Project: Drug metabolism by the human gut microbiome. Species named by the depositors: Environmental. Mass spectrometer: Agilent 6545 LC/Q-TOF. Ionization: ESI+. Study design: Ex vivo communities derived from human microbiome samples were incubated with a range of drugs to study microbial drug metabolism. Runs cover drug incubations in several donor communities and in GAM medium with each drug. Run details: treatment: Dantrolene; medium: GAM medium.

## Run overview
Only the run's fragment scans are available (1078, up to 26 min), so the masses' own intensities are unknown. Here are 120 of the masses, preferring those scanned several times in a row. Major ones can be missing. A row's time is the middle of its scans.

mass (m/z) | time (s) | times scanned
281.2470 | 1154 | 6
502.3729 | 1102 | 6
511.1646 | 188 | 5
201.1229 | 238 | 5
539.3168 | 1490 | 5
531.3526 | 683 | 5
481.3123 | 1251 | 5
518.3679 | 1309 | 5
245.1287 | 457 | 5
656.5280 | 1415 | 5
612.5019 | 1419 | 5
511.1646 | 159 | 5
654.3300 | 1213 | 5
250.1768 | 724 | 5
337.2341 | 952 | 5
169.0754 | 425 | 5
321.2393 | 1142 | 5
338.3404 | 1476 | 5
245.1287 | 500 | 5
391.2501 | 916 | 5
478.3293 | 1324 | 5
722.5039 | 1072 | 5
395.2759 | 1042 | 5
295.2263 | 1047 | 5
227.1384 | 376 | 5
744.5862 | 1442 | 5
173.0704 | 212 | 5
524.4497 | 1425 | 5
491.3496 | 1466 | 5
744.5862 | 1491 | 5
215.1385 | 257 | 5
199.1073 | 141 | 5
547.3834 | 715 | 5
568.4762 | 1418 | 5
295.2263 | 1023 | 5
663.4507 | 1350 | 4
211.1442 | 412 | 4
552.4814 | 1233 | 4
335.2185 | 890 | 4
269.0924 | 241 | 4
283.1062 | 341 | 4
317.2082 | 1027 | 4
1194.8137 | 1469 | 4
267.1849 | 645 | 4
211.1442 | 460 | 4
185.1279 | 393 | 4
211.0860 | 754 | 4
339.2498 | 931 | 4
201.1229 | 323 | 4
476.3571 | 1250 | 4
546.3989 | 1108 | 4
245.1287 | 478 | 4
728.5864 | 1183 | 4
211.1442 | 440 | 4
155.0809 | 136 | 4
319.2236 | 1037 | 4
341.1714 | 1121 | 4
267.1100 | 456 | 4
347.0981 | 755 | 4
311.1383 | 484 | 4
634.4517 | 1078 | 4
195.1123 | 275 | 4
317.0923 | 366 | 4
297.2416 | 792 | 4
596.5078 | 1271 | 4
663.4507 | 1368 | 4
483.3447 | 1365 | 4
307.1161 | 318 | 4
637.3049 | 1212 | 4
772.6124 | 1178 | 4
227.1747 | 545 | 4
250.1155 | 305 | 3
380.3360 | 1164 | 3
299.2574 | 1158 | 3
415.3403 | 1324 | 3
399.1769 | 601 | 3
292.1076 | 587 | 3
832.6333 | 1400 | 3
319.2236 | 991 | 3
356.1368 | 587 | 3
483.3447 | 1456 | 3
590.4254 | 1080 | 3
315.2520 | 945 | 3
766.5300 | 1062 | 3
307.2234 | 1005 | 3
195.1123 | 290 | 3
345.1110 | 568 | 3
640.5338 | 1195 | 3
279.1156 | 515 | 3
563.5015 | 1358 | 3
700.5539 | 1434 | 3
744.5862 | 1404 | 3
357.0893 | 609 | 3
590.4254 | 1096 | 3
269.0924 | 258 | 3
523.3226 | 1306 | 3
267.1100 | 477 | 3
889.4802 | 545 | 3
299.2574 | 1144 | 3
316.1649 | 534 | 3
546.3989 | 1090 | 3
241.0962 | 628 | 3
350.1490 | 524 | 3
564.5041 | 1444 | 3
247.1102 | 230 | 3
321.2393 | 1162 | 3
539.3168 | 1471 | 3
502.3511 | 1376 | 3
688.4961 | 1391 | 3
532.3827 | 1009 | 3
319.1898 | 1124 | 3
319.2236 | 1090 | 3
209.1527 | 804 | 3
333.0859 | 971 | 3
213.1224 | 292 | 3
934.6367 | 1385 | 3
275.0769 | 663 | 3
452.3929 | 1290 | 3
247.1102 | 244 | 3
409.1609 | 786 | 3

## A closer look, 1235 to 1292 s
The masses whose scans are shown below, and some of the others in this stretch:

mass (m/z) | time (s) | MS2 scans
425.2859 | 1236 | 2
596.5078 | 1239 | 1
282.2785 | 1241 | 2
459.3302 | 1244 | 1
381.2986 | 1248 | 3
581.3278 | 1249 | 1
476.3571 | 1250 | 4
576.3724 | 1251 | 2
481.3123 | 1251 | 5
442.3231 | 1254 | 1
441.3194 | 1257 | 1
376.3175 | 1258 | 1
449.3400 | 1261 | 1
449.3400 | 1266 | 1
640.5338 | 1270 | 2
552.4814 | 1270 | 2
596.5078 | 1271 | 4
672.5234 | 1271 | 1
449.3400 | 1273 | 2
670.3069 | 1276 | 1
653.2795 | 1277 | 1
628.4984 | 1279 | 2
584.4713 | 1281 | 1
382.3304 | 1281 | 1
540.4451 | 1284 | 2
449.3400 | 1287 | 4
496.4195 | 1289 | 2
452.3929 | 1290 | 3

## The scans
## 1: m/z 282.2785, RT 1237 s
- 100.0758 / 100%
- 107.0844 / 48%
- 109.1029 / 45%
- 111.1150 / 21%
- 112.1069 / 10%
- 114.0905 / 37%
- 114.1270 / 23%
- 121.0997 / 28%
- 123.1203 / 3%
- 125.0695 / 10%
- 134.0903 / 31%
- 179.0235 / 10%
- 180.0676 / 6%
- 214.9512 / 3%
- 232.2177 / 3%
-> The ion is C18H36NO+. Confidence 1.00.
Fragment ions:
100.0758 C5H10NO+ loss of C13H26
107.0844 C8H11+
111.1150 C8H15+ loss of C10H21NO
114.0905 C6H12NO+ loss of C12H24
114.1270 C7H16N+ loss of C11H20O
121.0997 C9H13+

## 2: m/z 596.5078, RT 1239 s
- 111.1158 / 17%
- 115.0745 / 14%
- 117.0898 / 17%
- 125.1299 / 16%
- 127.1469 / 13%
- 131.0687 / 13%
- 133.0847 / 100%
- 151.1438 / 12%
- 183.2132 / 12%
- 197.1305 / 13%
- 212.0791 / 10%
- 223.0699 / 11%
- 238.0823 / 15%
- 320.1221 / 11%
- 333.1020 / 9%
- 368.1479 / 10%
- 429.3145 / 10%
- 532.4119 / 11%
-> Ion formula probably C32H70NO8+. Confidence 0.58.
Possible structures for C32H66O8 [M+NH4]+ (probability):
CCCCCCCCCCCCCCCCCCOCCOCCOCCOCCOCCOCCOCCO: 0.29
something else: 0.71
Fragment ions:
111.1158 C8H15+
115.0745 C6H11O2+
117.0898 C6H13O2+
127.1469 C9H19+
131.0687 C6H11O3+
197.1305 C15H17+

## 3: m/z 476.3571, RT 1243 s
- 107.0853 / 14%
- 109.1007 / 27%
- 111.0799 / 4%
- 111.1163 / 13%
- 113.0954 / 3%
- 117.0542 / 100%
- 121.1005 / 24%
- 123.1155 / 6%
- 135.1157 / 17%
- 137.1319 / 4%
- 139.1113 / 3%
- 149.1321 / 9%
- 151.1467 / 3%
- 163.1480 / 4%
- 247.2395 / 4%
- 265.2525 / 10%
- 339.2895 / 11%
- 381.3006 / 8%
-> Ion C25H50NO7+, likely [M+NH4]+ of C25H46O7; structure open. Confidence 1.00.
Fragment ions:
107.0853 C8H11+
109.1007 C8H13+
111.0799 C7H11O+
111.1163 C8H15+
117.0542 C5H9O3+
121.1005 C9H13+
123.1155 C9H15+
135.1157 C10H15+
149.1321 C11H17+
163.1480 C12H19+
265.2525 C18H33O+
339.2895 C21H39O3+ loss of C4H11NO4
381.3006 C23H41O4+

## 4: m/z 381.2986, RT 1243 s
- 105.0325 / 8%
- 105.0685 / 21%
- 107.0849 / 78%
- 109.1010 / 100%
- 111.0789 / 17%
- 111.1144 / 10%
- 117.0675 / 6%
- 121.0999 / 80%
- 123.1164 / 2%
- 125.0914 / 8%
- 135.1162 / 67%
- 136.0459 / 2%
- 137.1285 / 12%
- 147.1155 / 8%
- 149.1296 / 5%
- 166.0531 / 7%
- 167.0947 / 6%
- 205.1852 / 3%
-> The ion is C23H41O4+. Confidence 1.00.
Fragment ions:
105.0325 C7H5O+
105.0685 C8H9+
107.0849 C8H11+
109.1010 C8H13+
111.0789 C7H11O+
121.0999 C9H13+
135.1162 C10H15+
147.1155 C11H15+

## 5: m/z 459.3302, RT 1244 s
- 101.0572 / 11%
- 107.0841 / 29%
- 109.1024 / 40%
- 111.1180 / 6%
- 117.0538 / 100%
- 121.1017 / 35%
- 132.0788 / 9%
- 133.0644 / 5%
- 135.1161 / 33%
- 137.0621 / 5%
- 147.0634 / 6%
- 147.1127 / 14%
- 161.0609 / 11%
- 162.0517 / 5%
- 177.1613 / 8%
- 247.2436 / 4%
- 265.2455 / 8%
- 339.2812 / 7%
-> Ion formula probably C25H47O7+. Confidence 0.58.
Possible structures for C25H46O7 [M+H]+ (probability):
CCCCCCCCCCCCCCCC(CC(=O)OC(CO)COC(C)=O)OC(C)=O: 0.38
something else: 0.62
Fragment ions:
107.0841 C8H11+
117.0538 C5H9O3+
121.1017 C9H13+
133.0644 C9H9O+
135.1161 C10H15+
147.0634 C6H11O4+
177.1613 C13H21+

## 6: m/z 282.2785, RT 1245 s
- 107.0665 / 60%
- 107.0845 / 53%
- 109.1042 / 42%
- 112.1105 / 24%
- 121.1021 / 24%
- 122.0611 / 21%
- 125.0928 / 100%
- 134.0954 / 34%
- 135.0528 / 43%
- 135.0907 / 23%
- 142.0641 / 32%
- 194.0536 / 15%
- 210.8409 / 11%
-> The ion is C18H36NO+. A better scan would help confirm this. Some main peaks are unassigned, so the spectrum may be mixed.

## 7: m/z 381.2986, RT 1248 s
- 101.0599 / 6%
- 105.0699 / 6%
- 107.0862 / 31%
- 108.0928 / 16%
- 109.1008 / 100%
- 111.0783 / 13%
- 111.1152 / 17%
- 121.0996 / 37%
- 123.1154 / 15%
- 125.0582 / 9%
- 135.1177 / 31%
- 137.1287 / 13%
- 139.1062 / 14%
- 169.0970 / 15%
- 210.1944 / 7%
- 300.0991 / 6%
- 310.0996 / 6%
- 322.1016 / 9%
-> The ion is C23H41O4+. A better scan would help confirm this. Confidence 0.97.
Fragment ions:
101.0599 C5H9O2+
105.0699 C8H9+
107.0862 C8H11+
109.1008 C8H13+
111.1152 C8H15+
121.0996 C9H13+
123.1154 C9H15+
125.0582 C7H9O2+

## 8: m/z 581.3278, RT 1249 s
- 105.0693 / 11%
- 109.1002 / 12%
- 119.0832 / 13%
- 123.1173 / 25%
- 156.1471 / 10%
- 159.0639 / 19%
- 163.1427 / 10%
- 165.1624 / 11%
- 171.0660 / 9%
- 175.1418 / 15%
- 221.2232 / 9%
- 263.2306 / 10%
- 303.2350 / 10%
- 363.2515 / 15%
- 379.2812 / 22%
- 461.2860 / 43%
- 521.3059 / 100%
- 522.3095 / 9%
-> Ion C29H50NaO10+, likely [M+Na]+ of C29H50O10; structure open. Another ion of the same compound would help confirm this. Confidence 0.93.
Fragment ions:
105.0693 C8H9+
109.1002 C8H13+
123.1173 C9H15+
159.0639 C7H11O4+
165.1624 C12H21+
521.3059 C27H46NaO8+ loss of C2H4O2

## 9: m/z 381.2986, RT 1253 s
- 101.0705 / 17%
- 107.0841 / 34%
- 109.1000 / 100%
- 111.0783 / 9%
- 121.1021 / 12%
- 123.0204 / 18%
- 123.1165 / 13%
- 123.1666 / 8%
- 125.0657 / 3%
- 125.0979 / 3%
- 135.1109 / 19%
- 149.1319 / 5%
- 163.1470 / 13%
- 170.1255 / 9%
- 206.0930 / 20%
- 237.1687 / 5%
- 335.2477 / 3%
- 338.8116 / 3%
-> Ion formula probably C23H41O4+. Confidence 0.64.
Fragment ions:
107.0841 C8H11+
109.1000 C8H13+
123.1165 C9H15+
149.1319 C11H17+
163.1470 C12H19+

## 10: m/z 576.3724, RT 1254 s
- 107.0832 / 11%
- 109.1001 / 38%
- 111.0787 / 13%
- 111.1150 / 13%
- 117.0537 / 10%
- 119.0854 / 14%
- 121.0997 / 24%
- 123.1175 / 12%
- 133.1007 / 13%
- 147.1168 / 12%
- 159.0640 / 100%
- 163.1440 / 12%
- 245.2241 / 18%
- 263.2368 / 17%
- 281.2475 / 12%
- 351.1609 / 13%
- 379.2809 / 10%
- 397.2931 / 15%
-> Comes out with scan 8, and together they fit one molecule, C29H50O10, as [M+Na]+ there and [M+NH4]+ here. The ion is then C29H54NO10+.
Possible structures for C29H50O10 [M+NH4]+ (probability):
2,3-diacetyloxypropyl 9,10-diacetyloxyoctadecanoate, CCCCCCCCC(OC(C)=O)C(CCCCCCCC(=O)OCC(COC(C)=O)OC(C)=O)OC(C)=O: 0.09
1,3-diacetyloxypropan-2-yl 9,10-diacetyloxyoctadecanoate, CCCCCCCCC(OC(C)=O)C(CCCCCCCC(=O)OC(COC(C)=O)COC(C)=O)OC(C)=O: 0.03
something else: 0.88
Fragment ions:
109.1001 C8H13+
111.0787 C7H11O+
111.1150 C8H15+
117.0537 C5H9O3+
119.0854 C9H11+
121.0997 C9H13+
123.1175 C9H15+
133.1007 C10H13+
147.1168 C11H15+
159.0640 C7H11O4+
245.2241 C18H29+
263.2368 C18H31O+
281.2475 C18H33O2+
351.1609 C15H27O9+
379.2809 C23H39O4+ loss of C6H15NO6
397.2931 C23H41O5+ loss of C6H13NO5

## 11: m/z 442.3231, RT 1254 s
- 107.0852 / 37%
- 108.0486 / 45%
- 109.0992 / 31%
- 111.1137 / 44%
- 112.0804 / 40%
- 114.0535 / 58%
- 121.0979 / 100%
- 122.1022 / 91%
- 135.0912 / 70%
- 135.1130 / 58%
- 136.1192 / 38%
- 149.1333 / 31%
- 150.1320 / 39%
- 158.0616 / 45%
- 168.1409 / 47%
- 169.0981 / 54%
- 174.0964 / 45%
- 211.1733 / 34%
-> Ion formula probably C25H45O6+. The selected precursor is its M+1 isotope peak.

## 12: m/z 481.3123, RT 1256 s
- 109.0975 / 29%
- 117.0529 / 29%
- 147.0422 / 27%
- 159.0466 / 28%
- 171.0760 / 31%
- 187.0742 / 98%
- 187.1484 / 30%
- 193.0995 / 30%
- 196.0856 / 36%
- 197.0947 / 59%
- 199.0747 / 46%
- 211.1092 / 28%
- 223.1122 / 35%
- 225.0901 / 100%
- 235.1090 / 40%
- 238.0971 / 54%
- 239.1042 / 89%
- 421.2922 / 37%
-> This mass peaks at the same time as that of scan 3, and the two masses fit one molecule, C25H46O7, as [M+NH4]+ there and [M+Na]+ here. The ion is then C25H46NaO7+.
Fragment ions:
117.0529 C5H9O3+
187.0742 C12H11O2+
187.1484 C14H19+
197.0947 C14H13O+
199.0747 C13H11O2+
223.1122 C16H15O+

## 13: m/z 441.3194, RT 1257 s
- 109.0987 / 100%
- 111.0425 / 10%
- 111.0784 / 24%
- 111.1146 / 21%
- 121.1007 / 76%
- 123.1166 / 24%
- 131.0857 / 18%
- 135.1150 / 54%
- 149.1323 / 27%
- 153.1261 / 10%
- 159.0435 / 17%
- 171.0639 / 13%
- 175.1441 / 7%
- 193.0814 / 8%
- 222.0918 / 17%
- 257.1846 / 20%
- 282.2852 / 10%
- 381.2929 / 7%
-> Ion formula probably C25H45O6+. A better scan would help confirm this. Confidence 0.68.
Fragment ions:
111.0425 C6H7O2+
111.0784 C7H11O+
121.1007 C9H13+
123.1166 C9H15+
131.0857 C10H11+
135.1150 C10H15+
149.1323 C11H17+
153.1261 C10H17O+
159.0435 C10H7O2+
171.0639 C8H11O4+

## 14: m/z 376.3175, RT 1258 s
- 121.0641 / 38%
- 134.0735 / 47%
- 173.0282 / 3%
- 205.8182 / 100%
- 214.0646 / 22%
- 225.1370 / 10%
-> Ion formula probably C22H43NNaO2+. Another ion of the same compound would help confirm this. Some main peaks are unassigned, so the spectrum may be mixed.

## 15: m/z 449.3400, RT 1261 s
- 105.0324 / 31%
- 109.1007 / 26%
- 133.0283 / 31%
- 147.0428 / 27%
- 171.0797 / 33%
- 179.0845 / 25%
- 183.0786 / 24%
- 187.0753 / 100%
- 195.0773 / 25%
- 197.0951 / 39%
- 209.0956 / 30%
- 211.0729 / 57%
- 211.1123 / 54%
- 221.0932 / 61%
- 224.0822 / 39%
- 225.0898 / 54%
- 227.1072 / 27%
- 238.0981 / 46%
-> Ion C31H45O2+, likely [M+H]+ of C31H44O2; structure open. Confidence 0.77. Likely class: Prenol lipids.
Possible structures (probability):
CC(=CCC1=C(C)C(=O)c2ccccc2C1=O)CCC=C(C)CCCC(C)CCCC(C)C as [M+H]+: 0.27
Phytonadione epoxide, (E,2S,3R)-, CC(=CCC12OC1(C)C(=O)c1ccccc1C2=O)CCCC(C)CCCC(C)CCCC(C)C as [M+H-H2O]+: 0.09
something else: 0.64
Fragment ions:
105.0324 C7H5O+
109.1007 C8H13+
133.0283 C8H5O2+
147.0428 C9H7O2+
171.0797 C12H11O+
179.0845 C14H11+
183.0786 C13H11O+
187.0753 C12H11O2+
197.0951 C14H13O+
209.0956 C15H13O+
211.0729 C14H11O2+
211.1123 C15H15O+
221.0932 C16H13O+
225.0898 C15H13O2+
227.1072 C15H15O2+

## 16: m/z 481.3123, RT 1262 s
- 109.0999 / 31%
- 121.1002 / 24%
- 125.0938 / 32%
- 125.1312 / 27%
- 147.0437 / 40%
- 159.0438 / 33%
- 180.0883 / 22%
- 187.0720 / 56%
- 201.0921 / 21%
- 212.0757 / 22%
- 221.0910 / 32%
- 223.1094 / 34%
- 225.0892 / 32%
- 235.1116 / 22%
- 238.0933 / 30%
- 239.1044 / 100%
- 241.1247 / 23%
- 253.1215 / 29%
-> This mass peaks at the same time as that of scan 3, and the two masses fit one molecule, C25H46O7, as [M+NH4]+ there and [M+Na]+ here. That would make the ion C25H46NaO7+.
Fragment ions:
109.0999 C8H13+
121.1002 C9H13+
125.0938 C6H14NaO+
125.1312 C9H17+
147.0437 C9H7O2+
159.0438 C10H7O2+

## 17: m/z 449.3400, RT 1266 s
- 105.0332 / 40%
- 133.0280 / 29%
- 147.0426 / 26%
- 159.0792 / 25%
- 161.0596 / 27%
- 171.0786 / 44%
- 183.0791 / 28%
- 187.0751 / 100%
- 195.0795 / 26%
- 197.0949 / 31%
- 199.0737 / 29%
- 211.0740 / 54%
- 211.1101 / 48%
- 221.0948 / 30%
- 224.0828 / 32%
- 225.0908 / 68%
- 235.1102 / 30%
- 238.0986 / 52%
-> Ion C31H45O2+, likely [M+H]+ of C31H44O2; structure open. Confidence 0.79. Likely class: Prenol lipids.
Possible structures (probability):
CC(=CCC1=C(C)C(=O)c2ccccc2C1=O)CCC=C(C)CCCC(C)CCCC(C)C as [M+H]+: 0.27
Phytonadione epoxide, (E,2S,3R)-, CC(=CCC12OC1(C)C(=O)c1ccccc1C2=O)CCCC(C)CCCC(C)CCCC(C)C as [M+H-H2O]+: 0.09
something else: 0.64
Fragment ions:
105.0332 C7H5O+
133.0280 C8H5O2+
147.0426 C9H7O2+
159.0792 C11H11O+
161.0596 C10H9O2+
171.0786 C12H11O+
183.0791 C13H11O+
187.0751 C12H11O2+
195.0795 C14H11O+
197.0949 C14H13O+
199.0737 C13H11O2+
211.0740 C14H11O2+
211.1101 C15H15O+
221.0948 C16H13O+
225.0908 C15H13O2+
235.1102 C17H15O+

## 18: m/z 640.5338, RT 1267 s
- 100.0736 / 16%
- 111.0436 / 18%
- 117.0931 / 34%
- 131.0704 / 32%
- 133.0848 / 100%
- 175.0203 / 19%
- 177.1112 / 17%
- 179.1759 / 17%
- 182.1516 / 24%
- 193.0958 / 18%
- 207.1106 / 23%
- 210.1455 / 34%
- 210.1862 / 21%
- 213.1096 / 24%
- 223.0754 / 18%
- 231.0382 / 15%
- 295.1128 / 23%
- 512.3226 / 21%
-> Ion formula probably C34H74NO9+.

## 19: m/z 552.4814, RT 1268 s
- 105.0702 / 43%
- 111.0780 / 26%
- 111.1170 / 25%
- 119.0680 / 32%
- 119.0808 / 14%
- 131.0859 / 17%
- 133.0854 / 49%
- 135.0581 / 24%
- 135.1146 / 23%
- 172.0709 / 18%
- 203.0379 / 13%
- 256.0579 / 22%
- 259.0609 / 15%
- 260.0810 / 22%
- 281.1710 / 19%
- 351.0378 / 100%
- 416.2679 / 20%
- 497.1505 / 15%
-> Low-mass fragments fit 131.0859 C10H11+, 111.1170 C8H15+, 105.0702 C8H9+.

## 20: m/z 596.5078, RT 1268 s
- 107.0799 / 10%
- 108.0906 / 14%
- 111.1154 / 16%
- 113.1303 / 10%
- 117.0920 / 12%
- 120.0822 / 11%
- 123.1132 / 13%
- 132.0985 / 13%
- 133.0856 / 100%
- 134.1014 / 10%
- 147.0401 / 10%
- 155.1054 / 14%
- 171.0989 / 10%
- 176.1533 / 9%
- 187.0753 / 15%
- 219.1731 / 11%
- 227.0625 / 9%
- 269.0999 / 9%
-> Ion formula probably C32H70NO8+. Confidence 0.58.
Possible structures for C32H66O8 [M+NH4]+ (probability):
CCCCCCCCCCCCCCCCCCOCCOCCOCCOCCOCCOCCOCCO: 0.22
CCCCCCCCCCOCCOCCOCCOCCOCCOCCOCCOCCCCCCCC: 0.04
something else: 0.74
Fragment ions:
111.1154 C8H15+
155.1054 C9H15O2+
219.1731 C15H23O+

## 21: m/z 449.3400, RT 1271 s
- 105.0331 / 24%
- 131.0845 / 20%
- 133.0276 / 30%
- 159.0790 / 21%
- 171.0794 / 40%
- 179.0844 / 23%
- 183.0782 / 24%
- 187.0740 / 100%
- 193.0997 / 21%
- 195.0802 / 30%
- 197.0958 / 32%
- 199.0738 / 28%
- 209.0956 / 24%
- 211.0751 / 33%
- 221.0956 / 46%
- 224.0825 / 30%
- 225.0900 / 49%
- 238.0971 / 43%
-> Ion C31H45O2+, likely [M+H]+ of C31H44O2; structure open. Confidence 0.75. Likely class: Prenol lipids.
Possible structures (probability):
Phytonadione epoxide, (E,2S,3R)-, CC(=CCC12OC1(C)C(=O)c1ccccc1C2=O)CCCC(C)CCCC(C)CCCC(C)C as [M+H-H2O]+: 0.09
CC(C=CCC(C)CCCC(C)CCCC(C)C)=CC=C1C(=O)c2ccccc2C(=O)C1C as [M+H]+ (in silico): 0.06
C#CC(C)(CCCC(C)CCCC(C)CCCC(C)C)C1=C(C)C(=O)c2ccccc2C1=O as [M+H]+: 0.03
something else: 0.82
Fragment ions:
105.0331 C7H5O+
131.0845 C10H11+
133.0276 C8H5O2+
159.0790 C11H11O+
171.0794 C12H11O+
179.0844 C14H11+
183.0782 C13H11O+
187.0740 C12H11O2+
193.0997 C15H13+
195.0802 C14H11O+
197.0958 C14H13O+
199.0738 C13H11O2+
209.0956 C15H13O+
211.0751 C14H11O2+
221.0956 C16H13O+
225.0900 C15H13O2+

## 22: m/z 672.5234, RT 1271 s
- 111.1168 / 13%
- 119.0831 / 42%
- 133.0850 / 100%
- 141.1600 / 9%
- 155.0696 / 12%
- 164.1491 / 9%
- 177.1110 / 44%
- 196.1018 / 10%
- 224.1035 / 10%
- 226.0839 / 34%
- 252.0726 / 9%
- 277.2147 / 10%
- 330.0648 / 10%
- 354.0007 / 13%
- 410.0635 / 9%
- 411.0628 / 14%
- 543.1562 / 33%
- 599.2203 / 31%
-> Low-mass fragments fit 111.1168 C8H15+.

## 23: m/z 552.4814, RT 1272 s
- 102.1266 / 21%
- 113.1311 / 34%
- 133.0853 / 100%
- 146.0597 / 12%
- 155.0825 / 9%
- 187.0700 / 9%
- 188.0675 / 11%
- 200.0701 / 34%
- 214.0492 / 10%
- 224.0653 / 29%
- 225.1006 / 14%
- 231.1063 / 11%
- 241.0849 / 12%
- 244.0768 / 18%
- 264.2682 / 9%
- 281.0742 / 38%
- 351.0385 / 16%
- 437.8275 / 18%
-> Low-mass fragments fit 113.1311 C8H17+, 102.1266 C6H16N+.

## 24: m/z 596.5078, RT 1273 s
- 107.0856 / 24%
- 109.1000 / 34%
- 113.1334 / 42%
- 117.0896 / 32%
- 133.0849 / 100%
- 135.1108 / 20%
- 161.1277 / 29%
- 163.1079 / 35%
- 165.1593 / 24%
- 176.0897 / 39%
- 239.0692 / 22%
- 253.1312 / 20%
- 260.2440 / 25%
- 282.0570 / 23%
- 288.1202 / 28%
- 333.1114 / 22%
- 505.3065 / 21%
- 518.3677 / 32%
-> Low-mass fragments fit 135.1108 C5H15N2O2+, 107.0856 C8H11+.

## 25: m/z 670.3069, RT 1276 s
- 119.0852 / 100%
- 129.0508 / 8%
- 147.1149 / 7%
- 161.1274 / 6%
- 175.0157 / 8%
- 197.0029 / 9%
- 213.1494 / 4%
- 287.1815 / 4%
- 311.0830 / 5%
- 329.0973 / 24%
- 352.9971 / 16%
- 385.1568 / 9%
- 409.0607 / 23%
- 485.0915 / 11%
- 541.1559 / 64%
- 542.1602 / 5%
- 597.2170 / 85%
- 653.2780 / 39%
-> Losses from the precursor: NH3 to 653.2780. Low-mass fragments fit 119.0852 C9H11+. Ranked ion formulas (unconfirmed): C36H45N3NaO8+, score 0.10.

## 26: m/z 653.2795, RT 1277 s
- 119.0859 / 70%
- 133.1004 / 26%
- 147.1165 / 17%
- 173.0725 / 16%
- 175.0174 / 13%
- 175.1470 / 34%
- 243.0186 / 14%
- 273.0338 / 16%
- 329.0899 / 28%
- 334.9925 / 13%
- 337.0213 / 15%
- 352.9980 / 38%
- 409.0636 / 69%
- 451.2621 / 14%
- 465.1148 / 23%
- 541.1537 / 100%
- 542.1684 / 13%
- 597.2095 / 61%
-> Low-mass fragments fit 147.1165 C11H15+, 133.1004 C10H13+, 119.0859 C9H11+.

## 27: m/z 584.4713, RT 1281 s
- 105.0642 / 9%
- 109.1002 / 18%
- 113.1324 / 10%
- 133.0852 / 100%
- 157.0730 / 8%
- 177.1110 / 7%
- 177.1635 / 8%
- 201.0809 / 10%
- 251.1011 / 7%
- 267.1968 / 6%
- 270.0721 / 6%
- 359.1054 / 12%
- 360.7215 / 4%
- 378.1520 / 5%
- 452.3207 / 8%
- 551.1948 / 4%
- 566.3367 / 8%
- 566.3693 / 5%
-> Tentatively CCCCCCCCCCCCCCOCCOCCOCCOCCOCCOCCOCCOCCO or a related isomer (C30H62O9, [M+NH4]+). Confidence 0.68.
Fragment ions:
109.1002 C8H13+
113.1324 C8H17+
133.0852 C6H13O3+
177.1110 C8H17O4+
177.1635 C13H21+

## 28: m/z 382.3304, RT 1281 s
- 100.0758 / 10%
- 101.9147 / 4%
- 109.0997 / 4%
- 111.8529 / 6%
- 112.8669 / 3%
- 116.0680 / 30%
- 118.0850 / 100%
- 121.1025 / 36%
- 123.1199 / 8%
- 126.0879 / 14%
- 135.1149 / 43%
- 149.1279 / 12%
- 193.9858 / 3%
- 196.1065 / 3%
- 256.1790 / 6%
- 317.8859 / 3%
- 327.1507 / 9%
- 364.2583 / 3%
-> Ion C23H44NO3+, likely [M+H]+ of C23H43NO3; structure open. Confidence 0.99. Likely class: Carboxylic acids and derivatives.
Fragment ions:
100.0758 C5H10NO+
109.0997 C8H13+
118.0850 C5H12NO2+
135.1149 C10H15+

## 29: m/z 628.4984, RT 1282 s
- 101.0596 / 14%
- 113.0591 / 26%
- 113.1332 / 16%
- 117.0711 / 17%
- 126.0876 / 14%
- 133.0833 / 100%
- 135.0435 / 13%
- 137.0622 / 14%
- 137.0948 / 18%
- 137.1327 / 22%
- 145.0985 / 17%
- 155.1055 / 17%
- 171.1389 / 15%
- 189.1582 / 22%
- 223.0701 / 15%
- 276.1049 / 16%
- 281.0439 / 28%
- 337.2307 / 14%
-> Low-mass fragments fit 137.1327 C10H17+, 113.1332 C8H17+.

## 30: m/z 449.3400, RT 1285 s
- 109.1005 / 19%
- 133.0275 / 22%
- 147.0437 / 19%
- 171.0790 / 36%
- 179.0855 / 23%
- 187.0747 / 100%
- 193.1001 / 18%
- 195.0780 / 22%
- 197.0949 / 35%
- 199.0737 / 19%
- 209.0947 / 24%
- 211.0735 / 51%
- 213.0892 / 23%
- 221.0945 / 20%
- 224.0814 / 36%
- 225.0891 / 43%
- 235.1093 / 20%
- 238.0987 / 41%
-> Ion C31H45O2+, likely [M+H]+ of C31H44O2; structure open. Confidence 0.78. Likely class: Prenol lipids.
Possible structures (probability):
CC(=CCC1=C(C)C(=O)c2ccccc2C1=O)CCC=C(C)CCCC(C)CCCC(C)C as [M+H]+: 0.27
Phytonadione epoxide, (E,2S,3R)-, CC(=CCC12OC1(C)C(=O)c1ccccc1C2=O)CCCC(C)CCCC(C)CCCC(C)C as [M+H-H2O]+: 0.09
something else: 0.64
Fragment ions:
109.1005 C8H13+
133.0275 C8H5O2+
147.0437 C9H7O2+
171.0790 C12H11O+
179.0855 C14H11+
187.0747 C12H11O2+
193.1001 C15H13+
195.0780 C14H11O+
197.0949 C14H13O+
199.0737 C13H11O2+
209.0947 C15H13O+
211.0735 C14H11O2+
213.0892 C14H13O2+
221.0945 C16H13O+
225.0891 C15H13O2+
235.1093 C17H15O+

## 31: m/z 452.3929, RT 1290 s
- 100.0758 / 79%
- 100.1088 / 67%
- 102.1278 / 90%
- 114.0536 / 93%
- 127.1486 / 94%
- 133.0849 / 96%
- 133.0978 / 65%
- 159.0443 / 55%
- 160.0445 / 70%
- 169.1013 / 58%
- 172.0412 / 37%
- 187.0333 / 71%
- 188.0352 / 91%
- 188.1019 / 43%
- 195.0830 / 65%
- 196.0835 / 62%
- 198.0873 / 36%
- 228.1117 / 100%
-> Low-mass fragments fit 169.1013 C13H13+, 127.1486 C9H19+, 102.1278 C6H16N+.

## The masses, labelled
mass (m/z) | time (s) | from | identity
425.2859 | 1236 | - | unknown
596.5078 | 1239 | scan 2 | tentatively C32H70NO8+, in a PEG-type series, so probably a contaminant
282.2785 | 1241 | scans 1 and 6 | C18H36NO+
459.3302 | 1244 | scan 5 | tentatively C25H47O7+
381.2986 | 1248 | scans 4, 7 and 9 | C23H41O4+
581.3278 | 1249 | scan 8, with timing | probably [M+Na]+ of the molecule that gives 576.3724 (C29H50O10)
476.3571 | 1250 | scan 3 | probably C25H46O7 [M+NH4]+
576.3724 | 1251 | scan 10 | probably C29H50O10 [M+NH4]+
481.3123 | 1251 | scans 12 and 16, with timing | probably [M+Na]+ of the molecule that gives 476.3571 (C25H46O7)
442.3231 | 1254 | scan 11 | perhaps an isotope peak of C25H45O6+
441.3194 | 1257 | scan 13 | tentatively C25H45O6+
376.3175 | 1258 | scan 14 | tentatively C22H43NNaO2+ (the spectrum may be mixed)
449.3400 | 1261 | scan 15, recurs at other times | probably C31H44O2 [M+H]+ (perhaps background, or a peak's tail)
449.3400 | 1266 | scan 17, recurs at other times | probably C31H44O2 [M+H]+ (perhaps background, or a peak's tail)
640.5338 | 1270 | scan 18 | tentatively C34H74NO9+, in a PEG-type series, so probably a contaminant
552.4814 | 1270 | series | probably a PEG-type polymer or detergent, in a series with steps of C2H4O
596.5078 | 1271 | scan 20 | tentatively C32H70NO8+, in a PEG-type series, so probably a contaminant
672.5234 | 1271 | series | probably a PEG-type polymer or detergent, in a series with steps of C2H4O
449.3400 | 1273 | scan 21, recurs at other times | probably C31H44O2 [M+H]+ (perhaps background, or a peak's tail)
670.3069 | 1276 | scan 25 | unknown
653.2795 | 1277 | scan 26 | unknown
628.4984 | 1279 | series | probably a PEG-type polymer or detergent, in a series with steps of C2H4O
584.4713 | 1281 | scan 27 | tentatively CCCCCCCCCCCCCCOCCOCCOCCOCCOCCOCCOCCOCCO or an isomer, C30H62O9 [M+NH4]+, usually a lab contaminant
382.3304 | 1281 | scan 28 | probably C23H43NO3 [M+H]+
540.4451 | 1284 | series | probably a PEG-type polymer or detergent, in a series with steps of C2H4O
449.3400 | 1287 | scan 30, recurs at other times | probably C31H44O2 [M+H]+ (perhaps background, or a peak's tail)
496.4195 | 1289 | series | probably a PEG-type polymer or detergent, in a series with steps of C2H4O
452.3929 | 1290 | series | probably a PEG-type polymer or detergent, in a series with steps of C2H4O

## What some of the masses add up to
- At 1250 s, 2 masses probably come from one molecule, C25H46O7: 476.3571 [M+NH4]+ and 481.3123 [M+Na]+.
- At 1251 s, 2 masses probably come from one molecule, C29H50O10: 576.3724 [M+NH4]+ and 581.3278 [M+Na]+.